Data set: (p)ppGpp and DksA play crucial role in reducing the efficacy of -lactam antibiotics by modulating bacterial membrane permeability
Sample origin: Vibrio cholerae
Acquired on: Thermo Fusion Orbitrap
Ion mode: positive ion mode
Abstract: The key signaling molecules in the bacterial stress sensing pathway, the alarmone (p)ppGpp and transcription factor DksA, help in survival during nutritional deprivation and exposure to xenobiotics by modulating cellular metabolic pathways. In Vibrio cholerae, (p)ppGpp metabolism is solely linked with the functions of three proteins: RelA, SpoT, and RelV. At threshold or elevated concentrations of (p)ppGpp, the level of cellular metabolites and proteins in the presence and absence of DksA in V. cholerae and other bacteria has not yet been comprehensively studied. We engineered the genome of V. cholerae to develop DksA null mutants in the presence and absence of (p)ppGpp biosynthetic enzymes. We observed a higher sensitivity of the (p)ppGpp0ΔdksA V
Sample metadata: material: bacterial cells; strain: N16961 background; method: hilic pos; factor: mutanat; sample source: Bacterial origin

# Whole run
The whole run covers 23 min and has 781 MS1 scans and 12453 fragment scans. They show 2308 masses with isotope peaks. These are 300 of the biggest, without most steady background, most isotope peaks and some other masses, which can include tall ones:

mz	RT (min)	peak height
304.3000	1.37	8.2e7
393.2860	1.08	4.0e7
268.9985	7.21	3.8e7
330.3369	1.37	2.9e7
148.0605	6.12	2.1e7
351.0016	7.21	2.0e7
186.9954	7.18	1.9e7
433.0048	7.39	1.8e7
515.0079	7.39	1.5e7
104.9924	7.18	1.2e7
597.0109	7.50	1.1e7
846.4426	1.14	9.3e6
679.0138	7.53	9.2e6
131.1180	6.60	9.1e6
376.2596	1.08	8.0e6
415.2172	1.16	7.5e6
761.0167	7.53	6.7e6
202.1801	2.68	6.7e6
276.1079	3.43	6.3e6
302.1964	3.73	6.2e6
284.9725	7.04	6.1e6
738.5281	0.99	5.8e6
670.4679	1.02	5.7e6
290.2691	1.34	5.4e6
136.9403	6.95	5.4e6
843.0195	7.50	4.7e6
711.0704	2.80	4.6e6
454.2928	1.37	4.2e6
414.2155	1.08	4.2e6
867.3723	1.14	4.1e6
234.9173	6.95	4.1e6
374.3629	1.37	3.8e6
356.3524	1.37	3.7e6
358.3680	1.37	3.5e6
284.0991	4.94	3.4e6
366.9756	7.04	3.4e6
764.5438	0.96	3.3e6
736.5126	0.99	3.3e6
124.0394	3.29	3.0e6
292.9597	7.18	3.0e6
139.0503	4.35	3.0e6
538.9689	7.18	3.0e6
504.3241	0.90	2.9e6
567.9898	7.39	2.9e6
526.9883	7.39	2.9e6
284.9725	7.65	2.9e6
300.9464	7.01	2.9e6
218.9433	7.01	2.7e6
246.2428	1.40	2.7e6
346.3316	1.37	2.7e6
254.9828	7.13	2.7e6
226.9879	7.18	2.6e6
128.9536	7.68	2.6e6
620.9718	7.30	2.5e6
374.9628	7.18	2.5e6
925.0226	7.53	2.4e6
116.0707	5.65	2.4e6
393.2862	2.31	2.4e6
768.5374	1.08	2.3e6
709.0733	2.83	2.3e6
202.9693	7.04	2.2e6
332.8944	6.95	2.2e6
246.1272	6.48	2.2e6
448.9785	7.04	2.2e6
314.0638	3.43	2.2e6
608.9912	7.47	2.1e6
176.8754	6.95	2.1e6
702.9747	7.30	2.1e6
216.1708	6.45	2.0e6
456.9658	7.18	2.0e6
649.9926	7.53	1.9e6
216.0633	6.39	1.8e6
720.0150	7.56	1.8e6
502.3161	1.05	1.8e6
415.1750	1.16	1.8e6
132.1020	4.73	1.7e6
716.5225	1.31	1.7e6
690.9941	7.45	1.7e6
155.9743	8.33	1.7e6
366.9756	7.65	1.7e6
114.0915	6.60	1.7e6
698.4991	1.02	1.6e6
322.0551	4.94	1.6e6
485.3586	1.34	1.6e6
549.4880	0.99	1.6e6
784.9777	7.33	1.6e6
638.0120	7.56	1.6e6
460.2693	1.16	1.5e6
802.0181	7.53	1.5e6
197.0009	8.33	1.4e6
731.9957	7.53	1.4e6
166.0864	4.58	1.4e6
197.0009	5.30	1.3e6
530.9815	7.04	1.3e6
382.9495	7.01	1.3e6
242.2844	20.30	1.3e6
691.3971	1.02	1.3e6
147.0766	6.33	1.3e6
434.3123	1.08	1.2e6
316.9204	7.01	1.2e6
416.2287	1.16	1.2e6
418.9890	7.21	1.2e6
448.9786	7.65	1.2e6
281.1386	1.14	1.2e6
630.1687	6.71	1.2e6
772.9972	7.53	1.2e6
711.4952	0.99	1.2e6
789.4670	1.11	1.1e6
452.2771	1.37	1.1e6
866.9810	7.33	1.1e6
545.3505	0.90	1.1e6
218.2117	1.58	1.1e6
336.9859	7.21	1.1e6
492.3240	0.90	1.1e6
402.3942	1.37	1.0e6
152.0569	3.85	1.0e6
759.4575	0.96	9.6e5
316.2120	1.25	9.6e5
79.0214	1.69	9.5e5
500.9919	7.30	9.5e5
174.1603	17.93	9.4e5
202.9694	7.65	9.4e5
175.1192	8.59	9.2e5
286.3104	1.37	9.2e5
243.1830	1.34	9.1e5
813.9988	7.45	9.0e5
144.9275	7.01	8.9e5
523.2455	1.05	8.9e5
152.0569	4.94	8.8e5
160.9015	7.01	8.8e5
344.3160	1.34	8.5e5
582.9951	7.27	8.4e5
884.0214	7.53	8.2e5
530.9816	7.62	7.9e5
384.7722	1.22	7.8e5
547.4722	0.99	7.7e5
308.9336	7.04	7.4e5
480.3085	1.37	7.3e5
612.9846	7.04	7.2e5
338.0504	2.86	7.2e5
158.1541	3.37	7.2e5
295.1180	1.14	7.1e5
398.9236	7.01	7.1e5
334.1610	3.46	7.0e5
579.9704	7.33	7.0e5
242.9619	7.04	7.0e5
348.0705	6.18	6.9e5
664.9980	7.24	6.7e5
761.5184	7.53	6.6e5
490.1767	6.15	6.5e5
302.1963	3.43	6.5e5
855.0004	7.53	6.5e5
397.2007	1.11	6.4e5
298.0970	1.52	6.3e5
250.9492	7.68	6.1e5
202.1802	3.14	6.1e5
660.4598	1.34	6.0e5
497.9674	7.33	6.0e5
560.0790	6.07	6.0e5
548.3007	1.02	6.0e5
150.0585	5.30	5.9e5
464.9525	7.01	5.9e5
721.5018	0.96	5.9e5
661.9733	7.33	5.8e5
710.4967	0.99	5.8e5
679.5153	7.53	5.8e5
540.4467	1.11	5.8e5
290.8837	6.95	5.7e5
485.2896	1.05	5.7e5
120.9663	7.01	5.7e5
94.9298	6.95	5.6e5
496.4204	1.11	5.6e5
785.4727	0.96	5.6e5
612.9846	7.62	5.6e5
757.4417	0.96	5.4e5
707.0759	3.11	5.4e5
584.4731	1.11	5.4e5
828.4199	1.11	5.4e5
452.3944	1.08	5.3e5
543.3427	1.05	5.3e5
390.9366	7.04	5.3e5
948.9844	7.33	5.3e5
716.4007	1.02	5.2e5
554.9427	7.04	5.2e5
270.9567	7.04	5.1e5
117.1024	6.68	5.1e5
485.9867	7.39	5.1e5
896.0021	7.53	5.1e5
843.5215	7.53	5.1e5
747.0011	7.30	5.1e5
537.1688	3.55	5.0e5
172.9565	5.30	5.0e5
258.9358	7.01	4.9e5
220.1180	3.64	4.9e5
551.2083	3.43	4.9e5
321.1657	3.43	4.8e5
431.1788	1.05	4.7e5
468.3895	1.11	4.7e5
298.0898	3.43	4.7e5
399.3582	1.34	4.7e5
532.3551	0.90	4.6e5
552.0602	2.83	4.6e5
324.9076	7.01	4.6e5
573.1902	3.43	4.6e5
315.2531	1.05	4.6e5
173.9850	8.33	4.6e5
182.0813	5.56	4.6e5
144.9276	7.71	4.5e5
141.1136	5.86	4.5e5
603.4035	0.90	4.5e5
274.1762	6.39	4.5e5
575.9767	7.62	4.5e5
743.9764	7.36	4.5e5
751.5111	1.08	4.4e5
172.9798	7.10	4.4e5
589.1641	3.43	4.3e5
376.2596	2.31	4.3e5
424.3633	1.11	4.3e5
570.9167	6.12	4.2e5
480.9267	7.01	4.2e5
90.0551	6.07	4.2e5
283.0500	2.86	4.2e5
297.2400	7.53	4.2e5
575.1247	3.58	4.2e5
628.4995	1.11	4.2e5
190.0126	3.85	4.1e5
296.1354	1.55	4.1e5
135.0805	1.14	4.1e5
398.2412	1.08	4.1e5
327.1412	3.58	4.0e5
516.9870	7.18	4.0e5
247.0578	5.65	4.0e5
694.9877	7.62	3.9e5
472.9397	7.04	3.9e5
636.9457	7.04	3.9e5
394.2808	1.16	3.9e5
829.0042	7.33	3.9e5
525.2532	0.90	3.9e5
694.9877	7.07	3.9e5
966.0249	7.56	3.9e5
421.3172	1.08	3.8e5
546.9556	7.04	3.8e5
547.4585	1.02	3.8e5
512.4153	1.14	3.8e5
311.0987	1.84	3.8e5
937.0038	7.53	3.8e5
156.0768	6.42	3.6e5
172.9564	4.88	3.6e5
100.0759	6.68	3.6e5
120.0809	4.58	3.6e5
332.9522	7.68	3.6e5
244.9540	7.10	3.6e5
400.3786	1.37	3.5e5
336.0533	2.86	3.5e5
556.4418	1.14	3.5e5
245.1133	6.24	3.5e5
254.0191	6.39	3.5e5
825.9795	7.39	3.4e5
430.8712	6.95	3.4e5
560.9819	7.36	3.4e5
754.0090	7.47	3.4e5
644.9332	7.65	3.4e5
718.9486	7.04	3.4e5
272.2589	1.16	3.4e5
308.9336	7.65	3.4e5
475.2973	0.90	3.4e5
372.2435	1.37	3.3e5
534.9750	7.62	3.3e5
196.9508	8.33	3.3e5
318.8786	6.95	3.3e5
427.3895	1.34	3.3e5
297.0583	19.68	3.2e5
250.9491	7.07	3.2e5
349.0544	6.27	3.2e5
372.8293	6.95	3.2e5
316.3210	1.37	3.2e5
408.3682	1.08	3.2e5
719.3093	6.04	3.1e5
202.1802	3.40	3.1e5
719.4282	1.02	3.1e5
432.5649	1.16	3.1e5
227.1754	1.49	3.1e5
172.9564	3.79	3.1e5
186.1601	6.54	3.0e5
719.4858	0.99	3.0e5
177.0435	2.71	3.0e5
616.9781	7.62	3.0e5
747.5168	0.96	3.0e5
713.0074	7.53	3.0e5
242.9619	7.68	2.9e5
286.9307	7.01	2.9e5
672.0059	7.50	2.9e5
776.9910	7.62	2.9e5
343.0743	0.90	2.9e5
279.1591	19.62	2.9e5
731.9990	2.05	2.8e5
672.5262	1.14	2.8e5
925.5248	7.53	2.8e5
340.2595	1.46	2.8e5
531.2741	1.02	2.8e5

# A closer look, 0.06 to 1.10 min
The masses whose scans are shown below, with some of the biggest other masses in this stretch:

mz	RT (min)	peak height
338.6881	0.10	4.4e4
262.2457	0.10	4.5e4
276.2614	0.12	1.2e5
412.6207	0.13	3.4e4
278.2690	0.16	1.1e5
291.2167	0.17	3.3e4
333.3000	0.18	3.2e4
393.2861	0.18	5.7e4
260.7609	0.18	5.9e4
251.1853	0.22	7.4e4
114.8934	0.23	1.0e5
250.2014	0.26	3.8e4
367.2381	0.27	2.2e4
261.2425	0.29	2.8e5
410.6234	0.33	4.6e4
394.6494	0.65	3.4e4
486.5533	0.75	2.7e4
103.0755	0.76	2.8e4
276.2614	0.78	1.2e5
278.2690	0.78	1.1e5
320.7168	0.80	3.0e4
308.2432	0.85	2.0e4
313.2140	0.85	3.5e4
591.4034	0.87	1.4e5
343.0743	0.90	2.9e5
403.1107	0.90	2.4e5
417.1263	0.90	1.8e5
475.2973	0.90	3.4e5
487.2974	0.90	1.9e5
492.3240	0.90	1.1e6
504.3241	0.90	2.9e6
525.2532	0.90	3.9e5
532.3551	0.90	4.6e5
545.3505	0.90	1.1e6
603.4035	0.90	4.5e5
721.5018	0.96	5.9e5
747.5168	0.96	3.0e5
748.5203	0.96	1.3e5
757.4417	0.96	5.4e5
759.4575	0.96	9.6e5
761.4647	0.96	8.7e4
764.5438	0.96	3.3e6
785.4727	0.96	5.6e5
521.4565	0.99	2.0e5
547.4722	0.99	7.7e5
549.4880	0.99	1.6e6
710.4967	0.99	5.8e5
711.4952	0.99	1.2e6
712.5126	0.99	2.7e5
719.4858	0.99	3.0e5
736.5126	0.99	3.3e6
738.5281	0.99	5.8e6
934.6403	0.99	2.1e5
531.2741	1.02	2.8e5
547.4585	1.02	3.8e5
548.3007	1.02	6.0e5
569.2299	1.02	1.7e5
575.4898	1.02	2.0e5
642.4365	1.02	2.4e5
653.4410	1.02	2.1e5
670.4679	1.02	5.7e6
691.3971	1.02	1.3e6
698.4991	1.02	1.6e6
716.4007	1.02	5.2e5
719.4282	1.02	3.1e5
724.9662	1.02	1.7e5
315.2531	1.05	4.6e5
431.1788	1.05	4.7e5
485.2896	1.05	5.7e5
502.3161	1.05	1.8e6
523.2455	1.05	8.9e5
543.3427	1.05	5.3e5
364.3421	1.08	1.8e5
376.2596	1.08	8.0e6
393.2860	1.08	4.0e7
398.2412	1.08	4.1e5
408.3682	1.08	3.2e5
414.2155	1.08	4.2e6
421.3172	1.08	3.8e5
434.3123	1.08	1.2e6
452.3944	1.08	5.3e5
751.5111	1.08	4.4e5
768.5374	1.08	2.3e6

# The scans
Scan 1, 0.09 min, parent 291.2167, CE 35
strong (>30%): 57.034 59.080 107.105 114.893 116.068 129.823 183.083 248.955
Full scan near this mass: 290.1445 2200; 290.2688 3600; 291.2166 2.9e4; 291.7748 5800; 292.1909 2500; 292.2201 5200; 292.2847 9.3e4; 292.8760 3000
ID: Composition C15H31O5+; not identified further. This scan alone may not settle the call. Much of the strong signal is not assigned to this ion.

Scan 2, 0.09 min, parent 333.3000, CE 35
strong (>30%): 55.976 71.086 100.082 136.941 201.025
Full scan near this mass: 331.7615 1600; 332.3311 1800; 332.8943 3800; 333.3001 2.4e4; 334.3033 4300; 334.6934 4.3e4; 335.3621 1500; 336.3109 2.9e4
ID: Best ion formula, uncertain: C19H41O4+. Much of the strong signal is not assigned to this ion.

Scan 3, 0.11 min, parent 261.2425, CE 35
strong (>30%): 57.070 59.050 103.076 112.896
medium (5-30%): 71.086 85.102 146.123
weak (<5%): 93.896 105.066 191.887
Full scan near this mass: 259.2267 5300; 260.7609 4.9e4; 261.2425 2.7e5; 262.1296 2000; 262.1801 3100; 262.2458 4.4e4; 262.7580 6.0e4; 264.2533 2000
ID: C15H33O3+; most likely C15H32O3 as [M+H]+. No structure assigned. (p = 0.96). Likely class: Organooxygen compounds.
Possible structures for C15H32O3 [M+H]+ (probability):
  1-[2-(2-methoxyethoxy)ethoxy]decane, CCCCCCCCCCOCCOCCOC 0.45
  not listed 0.55
Fragment ions:
  57.070 C4H9+
  59.050 C3H7O+
  71.086 C5H11+
  85.102 C6H13+
  103.076 C5H11O2+

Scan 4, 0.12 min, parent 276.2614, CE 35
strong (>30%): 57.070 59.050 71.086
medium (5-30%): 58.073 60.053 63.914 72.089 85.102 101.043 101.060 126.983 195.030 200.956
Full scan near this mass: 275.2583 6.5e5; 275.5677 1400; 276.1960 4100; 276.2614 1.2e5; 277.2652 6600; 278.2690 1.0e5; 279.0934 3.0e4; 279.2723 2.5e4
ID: C16H35O3+; most likely C16H34O3 as [M+H]+. No structure assigned. The selected precursor is its M+1 isotope peak. (p = 0.91)

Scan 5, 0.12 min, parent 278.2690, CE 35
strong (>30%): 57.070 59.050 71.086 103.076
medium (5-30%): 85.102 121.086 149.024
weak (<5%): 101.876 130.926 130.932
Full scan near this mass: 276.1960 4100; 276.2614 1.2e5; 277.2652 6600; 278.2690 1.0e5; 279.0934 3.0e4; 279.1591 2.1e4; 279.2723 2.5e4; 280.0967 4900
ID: [M+NH4]+ of C15H32O3; a weak lead is 1-[2-(2-methoxyethoxy)ethoxy]decane, CCCCCCCCCCOCCOCCOC or something close to it. (p = 0.52). Likely class: Organooxygen compounds.
Fragment ions:
  57.070 C4H9+
  59.050 C3H7O+
  71.086 C5H11+
  85.102 C6H13+
  103.076 C5H11O2+
  121.086 C5H13O3+

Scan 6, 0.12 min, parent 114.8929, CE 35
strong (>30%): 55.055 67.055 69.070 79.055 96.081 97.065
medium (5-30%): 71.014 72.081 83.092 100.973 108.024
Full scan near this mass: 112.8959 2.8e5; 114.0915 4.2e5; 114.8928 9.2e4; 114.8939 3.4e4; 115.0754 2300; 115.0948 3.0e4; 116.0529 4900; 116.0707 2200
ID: No confident match or formula.

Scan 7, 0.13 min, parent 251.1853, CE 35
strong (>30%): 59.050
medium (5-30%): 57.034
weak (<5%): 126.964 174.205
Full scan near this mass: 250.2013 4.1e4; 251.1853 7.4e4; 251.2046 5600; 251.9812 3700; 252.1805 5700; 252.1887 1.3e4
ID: Tentatively Tetrapropylene glycol, CC(O)COC(C)COC(C)COC(C)CO (C12H26O5, [M+H]+). (p = 0.56).
Possible structures for C12H26O5 [M+H]+ (probability):
  Tetrapropylene glycol, CC(O)COC(C)COC(C)COC(C)CO 0.56
  CC(O)COC(C)COCC(C)OCC(C)O 0.09
  CCC(O)OC(C)COCC(C)OC(O)CC 0.06
  not listed 0.29
Fragment ions:
  57.034 C3H5O+
  59.050 C3H7O+

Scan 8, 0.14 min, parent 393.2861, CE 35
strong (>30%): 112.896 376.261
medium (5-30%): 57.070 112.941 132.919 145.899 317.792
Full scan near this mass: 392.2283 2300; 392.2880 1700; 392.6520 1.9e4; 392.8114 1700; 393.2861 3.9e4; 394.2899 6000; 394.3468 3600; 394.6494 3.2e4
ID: Precursor loses NH3 to 376.261.

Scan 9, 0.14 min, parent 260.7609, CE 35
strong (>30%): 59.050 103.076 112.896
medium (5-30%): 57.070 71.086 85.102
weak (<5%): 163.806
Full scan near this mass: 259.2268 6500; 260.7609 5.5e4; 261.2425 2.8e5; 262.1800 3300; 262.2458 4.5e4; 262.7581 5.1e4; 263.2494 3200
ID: Not annotated. The spectrum may be mixed.

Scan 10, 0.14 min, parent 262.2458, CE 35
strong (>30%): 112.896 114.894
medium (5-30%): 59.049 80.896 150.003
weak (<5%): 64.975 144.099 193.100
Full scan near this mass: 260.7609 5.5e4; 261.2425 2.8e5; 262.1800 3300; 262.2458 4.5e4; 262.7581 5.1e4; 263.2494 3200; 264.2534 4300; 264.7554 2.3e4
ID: Composition C15H33O3+; not identified further. The selected precursor is its M+1 isotope peak. The spectrum may be mixed.

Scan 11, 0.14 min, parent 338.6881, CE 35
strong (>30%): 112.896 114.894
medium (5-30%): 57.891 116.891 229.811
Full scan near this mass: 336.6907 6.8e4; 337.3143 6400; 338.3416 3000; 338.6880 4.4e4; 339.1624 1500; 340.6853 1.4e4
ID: Likely inorganic or metal-containing ion. This scan alone may not settle the call. (p = 0.78)

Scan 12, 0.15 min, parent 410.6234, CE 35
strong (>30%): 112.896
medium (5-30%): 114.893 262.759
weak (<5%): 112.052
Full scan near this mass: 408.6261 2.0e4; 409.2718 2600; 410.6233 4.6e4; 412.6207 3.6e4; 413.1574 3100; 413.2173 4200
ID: Likely inorganic or metal-containing ion. This scan alone may not settle the call. (p = 0.78)

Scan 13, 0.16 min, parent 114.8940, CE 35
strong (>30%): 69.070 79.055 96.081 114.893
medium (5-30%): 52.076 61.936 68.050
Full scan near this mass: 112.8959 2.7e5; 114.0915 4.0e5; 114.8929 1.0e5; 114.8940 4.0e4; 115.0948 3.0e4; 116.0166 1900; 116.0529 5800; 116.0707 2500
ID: Unknown.

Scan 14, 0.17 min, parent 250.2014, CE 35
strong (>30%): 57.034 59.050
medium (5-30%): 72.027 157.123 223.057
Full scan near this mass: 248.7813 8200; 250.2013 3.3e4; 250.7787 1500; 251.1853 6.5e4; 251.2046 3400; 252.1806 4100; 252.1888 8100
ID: C12H28NO4+; most likely C12H24O4 as [M+NH4]+. No structure assigned. (p = 0.82). Likely class: Organooxygen compounds.
Possible structures for C12H24O4 [M+NH4]+ (probability):
  C=CCOCC(C)OCC(C)OCC(C)O 0.25
  2-[2-(2-prop-2-enoxypropoxy)propoxy]propan-1-ol, C=CCOC(C)COC(C)COC(C)CO 0.10
  not listed 0.65
Fragment ions:
  57.034 C3H5O+
  59.050 C3H7O+
  157.123 C9H17O2+

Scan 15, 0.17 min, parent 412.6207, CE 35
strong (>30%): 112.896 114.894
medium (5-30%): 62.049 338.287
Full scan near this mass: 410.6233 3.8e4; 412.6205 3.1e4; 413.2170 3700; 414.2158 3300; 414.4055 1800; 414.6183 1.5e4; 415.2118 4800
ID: Likely inorganic or metal-containing ion. (p = 0.65)

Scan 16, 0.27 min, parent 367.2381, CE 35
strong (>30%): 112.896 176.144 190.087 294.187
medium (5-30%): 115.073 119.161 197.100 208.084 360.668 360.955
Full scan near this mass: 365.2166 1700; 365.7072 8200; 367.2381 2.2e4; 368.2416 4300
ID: [M+H]+ of C23H30N2O2; probably 2-Benzyl-2-dimethylamino-1-(4-morpholinophenyl)-1-butanone, CCC(Cc1ccccc1)(C(=O)c1ccc(N2CCOCC2)cc1)N(C)C or a near isomer. (p = 0.74). Likely class: Oxazinanes.
Possible structures for C23H30N2O2 [M+H]+ (probability):
  2-Benzyl-2-dimethylamino-1-(4-morpholinophenyl)-1-butanone, CCC(Cc1ccccc1)(C(=O)c1ccc(N2CCOCC2)cc1)N(C)C 0.49
  not listed 0.51
Fragment ions:
  176.144 C12H18N+
  190.087 C11H12NO2+
  294.187 C20H24NO+

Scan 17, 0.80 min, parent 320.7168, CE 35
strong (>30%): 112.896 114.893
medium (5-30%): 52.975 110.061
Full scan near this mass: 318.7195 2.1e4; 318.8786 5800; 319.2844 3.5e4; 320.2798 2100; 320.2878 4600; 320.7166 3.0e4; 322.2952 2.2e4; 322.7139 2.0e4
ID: Likely inorganic or metal-containing ion. This scan alone may not settle the call. (p = 0.78)

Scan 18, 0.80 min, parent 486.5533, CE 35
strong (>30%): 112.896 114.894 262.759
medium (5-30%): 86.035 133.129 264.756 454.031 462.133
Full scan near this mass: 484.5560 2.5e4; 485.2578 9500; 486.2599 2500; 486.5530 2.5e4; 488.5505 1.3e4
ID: Likely inorganic or metal-containing ion. (p = 0.80)

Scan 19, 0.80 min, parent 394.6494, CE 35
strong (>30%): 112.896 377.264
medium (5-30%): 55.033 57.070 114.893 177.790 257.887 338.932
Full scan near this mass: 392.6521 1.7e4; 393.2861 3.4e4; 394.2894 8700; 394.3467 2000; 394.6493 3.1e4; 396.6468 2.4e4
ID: Likely inorganic or metal-containing ion. This scan alone may not settle the call. (p = 0.78)

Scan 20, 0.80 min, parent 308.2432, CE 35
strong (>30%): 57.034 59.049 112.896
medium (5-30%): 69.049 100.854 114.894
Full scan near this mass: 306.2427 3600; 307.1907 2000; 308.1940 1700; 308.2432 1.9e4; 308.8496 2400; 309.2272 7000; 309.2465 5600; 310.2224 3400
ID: Best ion formula, uncertain: C15H34NO5+. Another ion of the same compound would help confirm this. (p = 0.83).
Fragment ions:
  57.034 C3H5O+
  59.049 C3H7O+

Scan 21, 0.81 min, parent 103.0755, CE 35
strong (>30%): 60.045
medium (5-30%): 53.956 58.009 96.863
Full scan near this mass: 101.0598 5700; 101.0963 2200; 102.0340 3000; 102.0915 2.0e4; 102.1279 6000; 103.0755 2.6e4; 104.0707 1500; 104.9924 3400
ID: Composition C5H11O2+; not identified further. May be an in-source fragment. Much of the strong signal is not assigned to this ion.

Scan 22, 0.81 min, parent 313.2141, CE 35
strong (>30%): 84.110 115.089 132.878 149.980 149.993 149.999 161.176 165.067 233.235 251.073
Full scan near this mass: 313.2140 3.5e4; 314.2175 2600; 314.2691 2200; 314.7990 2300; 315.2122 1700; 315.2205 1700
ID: Composition C16H34KO3+; not identified further. Another ion of the same compound would help confirm this. Much of the strong signal is not assigned to this ion.

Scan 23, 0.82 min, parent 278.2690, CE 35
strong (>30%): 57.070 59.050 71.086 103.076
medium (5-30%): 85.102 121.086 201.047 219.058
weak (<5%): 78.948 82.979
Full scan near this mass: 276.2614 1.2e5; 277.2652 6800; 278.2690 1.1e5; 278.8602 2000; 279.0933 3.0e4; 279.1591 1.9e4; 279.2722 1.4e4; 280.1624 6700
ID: [M+NH4]+ of C15H32O3; a weak lead is 1-[2-(2-methoxyethoxy)ethoxy]decane, CCCCCCCCCCOCCOCCOC or something close to it. (p = 0.52). Likely class: Organooxygen compounds.
Fragment ions:
  57.070 C4H9+
  59.050 C3H7O+
  71.086 C5H11+
  85.102 C6H13+
  103.076 C5H11O2+
  121.086 C5H13O3+

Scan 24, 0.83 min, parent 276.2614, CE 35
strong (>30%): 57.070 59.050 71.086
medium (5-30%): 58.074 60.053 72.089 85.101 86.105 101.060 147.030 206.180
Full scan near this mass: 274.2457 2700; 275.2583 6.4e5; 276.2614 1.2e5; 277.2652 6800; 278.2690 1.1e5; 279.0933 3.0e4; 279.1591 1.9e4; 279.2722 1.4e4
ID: C16H35O3+; most likely C16H34O3 as [M+H]+. No structure assigned. The selected precursor is its M+1 isotope peak. (p = 0.91)

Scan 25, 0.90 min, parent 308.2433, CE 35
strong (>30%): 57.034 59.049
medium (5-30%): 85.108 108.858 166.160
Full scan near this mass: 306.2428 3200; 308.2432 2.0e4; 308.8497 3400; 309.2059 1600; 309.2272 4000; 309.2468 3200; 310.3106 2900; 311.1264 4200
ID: Best ion formula, uncertain: C15H34NO5+. (p = 0.84).
Fragment ions:
  57.034 C3H5O+
  59.049 C3H7O+
  166.160 C11H20N+

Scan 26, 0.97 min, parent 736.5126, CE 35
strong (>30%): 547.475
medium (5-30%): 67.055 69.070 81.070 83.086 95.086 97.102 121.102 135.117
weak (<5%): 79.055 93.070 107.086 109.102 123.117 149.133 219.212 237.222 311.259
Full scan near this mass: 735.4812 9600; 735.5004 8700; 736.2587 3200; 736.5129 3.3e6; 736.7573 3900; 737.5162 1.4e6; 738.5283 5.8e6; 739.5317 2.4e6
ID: Lipid: PG 32:2 (C38H71O10P, [M+NH4]+). Only the total of carbons and double bonds is known.
Fragment ions:
  67.055 C5H7+
  69.070 C5H9+
  81.070 C6H9+
  83.086 C6H11+
  93.070 C7H9+
  95.086 C7H11+
  97.102 C7H13+
  121.102 C9H13+
  135.117 C10H15+
  237.222 C16H29O+
  311.259 C19H35O3+
  547.475 C35H63O4+

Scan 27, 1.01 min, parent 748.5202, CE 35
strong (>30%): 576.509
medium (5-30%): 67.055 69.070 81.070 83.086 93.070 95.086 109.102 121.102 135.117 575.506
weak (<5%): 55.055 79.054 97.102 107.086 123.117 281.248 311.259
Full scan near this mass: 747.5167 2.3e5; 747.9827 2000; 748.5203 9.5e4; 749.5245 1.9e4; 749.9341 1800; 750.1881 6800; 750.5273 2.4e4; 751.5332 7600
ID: Composition C40H76O10P+; not identified further. The selected precursor is its M+1 isotope peak.

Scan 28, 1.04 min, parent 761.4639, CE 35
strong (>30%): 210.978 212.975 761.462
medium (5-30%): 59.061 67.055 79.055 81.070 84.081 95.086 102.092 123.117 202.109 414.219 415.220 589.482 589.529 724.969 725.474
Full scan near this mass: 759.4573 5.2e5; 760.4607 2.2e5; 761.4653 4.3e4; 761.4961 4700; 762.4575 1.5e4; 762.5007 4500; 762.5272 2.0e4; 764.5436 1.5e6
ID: Not annotated.

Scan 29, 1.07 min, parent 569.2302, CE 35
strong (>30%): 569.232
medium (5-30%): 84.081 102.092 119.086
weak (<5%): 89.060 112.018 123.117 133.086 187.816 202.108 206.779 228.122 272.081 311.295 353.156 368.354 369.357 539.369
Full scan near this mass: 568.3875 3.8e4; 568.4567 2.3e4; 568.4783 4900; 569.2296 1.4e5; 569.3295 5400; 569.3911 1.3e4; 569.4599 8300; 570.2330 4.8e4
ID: No annotation.

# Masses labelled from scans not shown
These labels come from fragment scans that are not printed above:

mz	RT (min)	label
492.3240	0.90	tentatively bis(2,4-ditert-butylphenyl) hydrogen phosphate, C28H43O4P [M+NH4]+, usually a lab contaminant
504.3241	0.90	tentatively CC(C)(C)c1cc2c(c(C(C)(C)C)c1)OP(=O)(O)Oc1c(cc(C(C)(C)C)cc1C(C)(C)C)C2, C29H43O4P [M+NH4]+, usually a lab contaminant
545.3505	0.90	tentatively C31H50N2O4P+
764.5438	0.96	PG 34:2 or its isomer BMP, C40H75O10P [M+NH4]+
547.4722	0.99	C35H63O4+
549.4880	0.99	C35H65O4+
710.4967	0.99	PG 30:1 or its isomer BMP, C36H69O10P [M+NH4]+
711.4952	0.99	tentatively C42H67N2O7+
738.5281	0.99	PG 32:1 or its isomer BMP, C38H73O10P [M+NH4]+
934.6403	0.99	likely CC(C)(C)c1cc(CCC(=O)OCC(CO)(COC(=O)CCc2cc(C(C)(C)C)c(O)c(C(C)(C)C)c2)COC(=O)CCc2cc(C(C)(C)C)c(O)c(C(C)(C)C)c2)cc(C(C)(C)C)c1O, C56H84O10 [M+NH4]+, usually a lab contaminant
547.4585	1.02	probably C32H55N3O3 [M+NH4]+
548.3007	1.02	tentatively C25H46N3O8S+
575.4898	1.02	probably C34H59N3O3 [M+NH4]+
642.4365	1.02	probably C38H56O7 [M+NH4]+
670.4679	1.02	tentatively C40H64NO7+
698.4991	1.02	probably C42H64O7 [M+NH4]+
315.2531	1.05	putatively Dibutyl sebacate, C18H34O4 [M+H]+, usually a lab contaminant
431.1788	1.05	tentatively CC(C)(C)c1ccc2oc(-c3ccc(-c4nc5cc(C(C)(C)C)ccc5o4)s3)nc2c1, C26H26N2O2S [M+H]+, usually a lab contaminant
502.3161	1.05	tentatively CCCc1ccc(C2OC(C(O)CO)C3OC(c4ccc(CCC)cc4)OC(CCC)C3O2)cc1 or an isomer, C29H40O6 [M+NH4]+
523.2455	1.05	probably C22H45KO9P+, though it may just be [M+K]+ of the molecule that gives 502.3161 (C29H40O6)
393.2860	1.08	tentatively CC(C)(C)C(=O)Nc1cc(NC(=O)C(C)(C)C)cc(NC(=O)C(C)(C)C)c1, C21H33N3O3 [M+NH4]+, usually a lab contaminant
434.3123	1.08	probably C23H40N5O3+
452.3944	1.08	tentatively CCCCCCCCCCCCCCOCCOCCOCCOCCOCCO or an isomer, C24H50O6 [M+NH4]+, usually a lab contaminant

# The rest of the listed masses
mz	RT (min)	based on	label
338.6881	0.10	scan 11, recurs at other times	probably an inorganic or metal-containing ion (perhaps background, or a peak's tail)
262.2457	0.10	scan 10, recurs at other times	perhaps an isotope peak of C15H33O3+ (perhaps background, or a peak's tail)
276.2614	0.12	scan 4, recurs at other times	perhaps an isotope peak of C16H35O3+ (perhaps background, or a peak's tail)
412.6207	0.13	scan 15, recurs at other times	probably an inorganic or metal-containing ion (perhaps background, or a peak's tail)
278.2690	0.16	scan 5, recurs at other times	tentatively 1-[2-(2-methoxyethoxy)ethoxy]decane or an isomer, C15H32O3 [M+NH4]+, usually a lab contaminant (perhaps background, or a peak's tail)
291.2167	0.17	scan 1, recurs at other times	probably C15H31O5+ (the spectrum may be mixed) (perhaps background, or a peak's tail)
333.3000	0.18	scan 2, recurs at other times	tentatively C19H41O4+ (the spectrum may be mixed) (perhaps background, or a peak's tail)
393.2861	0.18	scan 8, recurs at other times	unknown (perhaps background, or a peak's tail)
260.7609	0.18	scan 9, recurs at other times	unknown (perhaps background, or a peak's tail)
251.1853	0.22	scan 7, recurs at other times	tentatively Tetrapropylene glycol, C12H26O5 [M+H]+, usually a lab contaminant (perhaps background, or a peak's tail)
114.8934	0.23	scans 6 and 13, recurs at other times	unknown (perhaps background, or a peak's tail)
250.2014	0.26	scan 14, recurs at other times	probably C12H24O4 [M+NH4]+ (perhaps background, or a peak's tail)
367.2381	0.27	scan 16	likely 2-Benzyl-2-dimethylamino-1-(4-morpholinophenyl)-1-butanone or an isomer, C23H30N2O2 [M+H]+, usually a lab contaminant
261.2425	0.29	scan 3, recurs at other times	probably C15H32O3 [M+H]+ (perhaps background, or a peak's tail)
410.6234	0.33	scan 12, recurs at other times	probably an inorganic or metal-containing ion (perhaps background, or a peak's tail)
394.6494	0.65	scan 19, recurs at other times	probably an inorganic or metal-containing ion (perhaps background, or a peak's tail)
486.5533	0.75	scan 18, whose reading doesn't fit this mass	unknown
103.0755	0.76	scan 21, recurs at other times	probably C5H11O2+ (the spectrum may be mixed) (perhaps background, or a peak's tail)
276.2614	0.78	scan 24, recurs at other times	perhaps an isotope peak of C16H35O3+ (perhaps background, or a peak's tail)
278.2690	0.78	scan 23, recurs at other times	tentatively 1-[2-(2-methoxyethoxy)ethoxy]decane or an isomer, C15H32O3 [M+NH4]+, usually a lab contaminant (perhaps background, or a peak's tail)
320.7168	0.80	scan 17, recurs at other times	probably an inorganic or metal-containing ion (perhaps background, or a peak's tail)
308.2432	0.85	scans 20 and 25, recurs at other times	tentatively C15H34NO5+ (perhaps background, or a peak's tail)
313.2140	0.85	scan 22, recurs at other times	probably C16H34KO3+ (the spectrum may be mixed) (perhaps background, or a peak's tail)
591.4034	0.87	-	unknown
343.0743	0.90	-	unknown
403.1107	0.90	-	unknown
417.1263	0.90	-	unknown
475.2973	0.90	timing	probably [M+H]+ of the molecule that gives 492.3240 (C28H43O4P), usually a lab contaminant
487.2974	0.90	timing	probably [M+H]+ of the molecule that gives 504.3241 (C29H43O4P), usually a lab contaminant
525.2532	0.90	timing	probably [M+K]+ of the molecule that gives 504.3241 (C29H43O4P), usually a lab contaminant
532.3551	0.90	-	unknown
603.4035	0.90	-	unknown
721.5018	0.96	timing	probably [M+H]+ of the molecule that gives 738.5281 (PG 32:1 or its isomer BMP)
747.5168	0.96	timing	probably [M+H]+ of the molecule that gives 764.5438 (PG 34:2 or its isomer BMP)
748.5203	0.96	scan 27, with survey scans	probably an isotope peak of 747.5168
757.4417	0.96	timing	probably [M+K]+ of the molecule that gives 736.5126 (PG 32:2 or its isomer BMP)
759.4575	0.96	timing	probably [M+K]+ of the molecule that gives 738.5281 (PG 32:1 or its isomer BMP)
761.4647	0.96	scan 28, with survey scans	probably an isotope peak of 759.4575
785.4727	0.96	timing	probably [M+K]+ of the molecule that gives 764.5438 (PG 34:2 or its isomer BMP)
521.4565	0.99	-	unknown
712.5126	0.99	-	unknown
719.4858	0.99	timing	probably [M+H]+ of the molecule that gives 736.5126 (PG 32:2 or its isomer BMP)
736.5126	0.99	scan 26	PG 32:2 or its isomer BMP, C38H71O10P [M+NH4]+
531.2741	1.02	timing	probably [M+H]+ of the molecule that gives 548.3007 (tentatively C25H42N2O8S)
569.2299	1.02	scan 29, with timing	probably [M+K]+ of the molecule that gives 548.3007 (tentatively C25H42N2O8S)
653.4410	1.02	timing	probably [M+H]+ of the molecule that gives 670.4679 (tentatively C40H60O7)
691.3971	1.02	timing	probably [M+K]+ of the molecule that gives 670.4679 (tentatively C40H60O7)
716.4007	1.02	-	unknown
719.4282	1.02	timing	probably [M+K]+ of the molecule that gives 698.4991 (C42H64O7)
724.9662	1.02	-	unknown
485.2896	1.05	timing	probably [M+H]+ of the molecule that gives 502.3161 (C29H40O6)
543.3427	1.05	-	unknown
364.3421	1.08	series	probably an ethoxylated polymer, one of a series with steps of C2H4O
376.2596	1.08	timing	probably [M+H]+ of the molecule that gives 393.2860 (C21H33N3O3), usually a lab contaminant
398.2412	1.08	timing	probably [M+Na]+ of the molecule that gives 393.2860 (C21H33N3O3), usually a lab contaminant
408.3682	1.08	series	probably an ethoxylated polymer, one of a series with steps of C2H4O
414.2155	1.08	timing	probably [M+K]+ of the molecule that gives 393.2860 (C21H33N3O3), usually a lab contaminant
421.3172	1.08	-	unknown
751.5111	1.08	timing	probably [2M+H]+ of the molecule that gives 393.2860 (C21H33N3O3), usually a lab contaminant
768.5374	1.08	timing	probably [2M+NH4]+ of the molecule that gives 393.2860 (C21H33N3O3), usually a lab contaminant

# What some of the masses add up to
- At 0.90 min, 3 masses probably come from one molecule, tentatively CC(C)(C)c1cc2c(c(C(C)(C)C)c1)OP(=O)(O)Oc1c(cc(C(C)(C)C)cc1C(C)(C)C)C2 (C29H43O4P), usually a lab contaminant: 504.3241 [M+NH4]+, 487.2974 [M+H]+ and 525.2532 [M+K]+.
- At 0.90 min, 2 masses probably come from one molecule, tentatively bis(2,4-ditert-butylphenyl) hydrogen phosphate (C28H43O4P), usually a lab contaminant: 492.3240 [M+NH4]+ and 475.2973 [M+H]+.
- At 0.96 min, 3 masses probably come from one molecule, PG 34:2 or its isomer BMP (C40H75O10P): 764.5438 [M+NH4]+, 747.5168 [M+H]+ and 785.4727 [M+K]+.
- At 0.99 min, 3 masses probably come from one molecule, PG 32:2 or its isomer BMP (C38H71O10P): 736.5126 [M+NH4]+, 719.4858 [M+H]+ and 757.4417 [M+K]+.
- At 0.99 min, 3 masses probably come from one molecule, PG 32:1 or its isomer BMP (C38H73O10P): 738.5281 [M+NH4]+, 721.5018 [M+H]+ and 759.4575 [M+K]+.
- At 1.02 min, 2 masses probably come from one molecule, C42H64O7: 698.4991 [M+NH4]+ and 719.4282 [M+K]+.
- At 1.02 min, 3 masses probably come from one molecule, C40H60O7: 670.4679 [M+NH4]+, 653.4410 [M+H]+ and 691.3971 [M+K]+.
- At 1.02 min, 3 masses probably come from one molecule, C25H42N2O8S: 548.3007 [M+NH4]+, 531.2741 [M+H]+ and 569.2299 [M+K]+.
- At 1.05 min, 2 masses probably come from one molecule, tentatively CCCc1ccc(C2OC(C(O)CO)C3OC(c4ccc(CCC)cc4)OC(CCC)C3O2)cc1 or an isomer (C29H40O6): 502.3161 [M+NH4]+ and 485.2896 [M+H]+.
- At 1.08 min, 6 masses probably come from one molecule, tentatively CC(C)(C)C(=O)Nc1cc(NC(=O)C(C)(C)C)cc(NC(=O)C(C)(C)C)c1 (C21H33N3O3), usually a lab contaminant: 393.2860 [M+NH4]+, 376.2596 [M+H]+, 398.2412 [M+Na]+, 414.2155 [M+K]+, 751.5111 [2M+H]+ and 768.5374 [2M+NH4]+.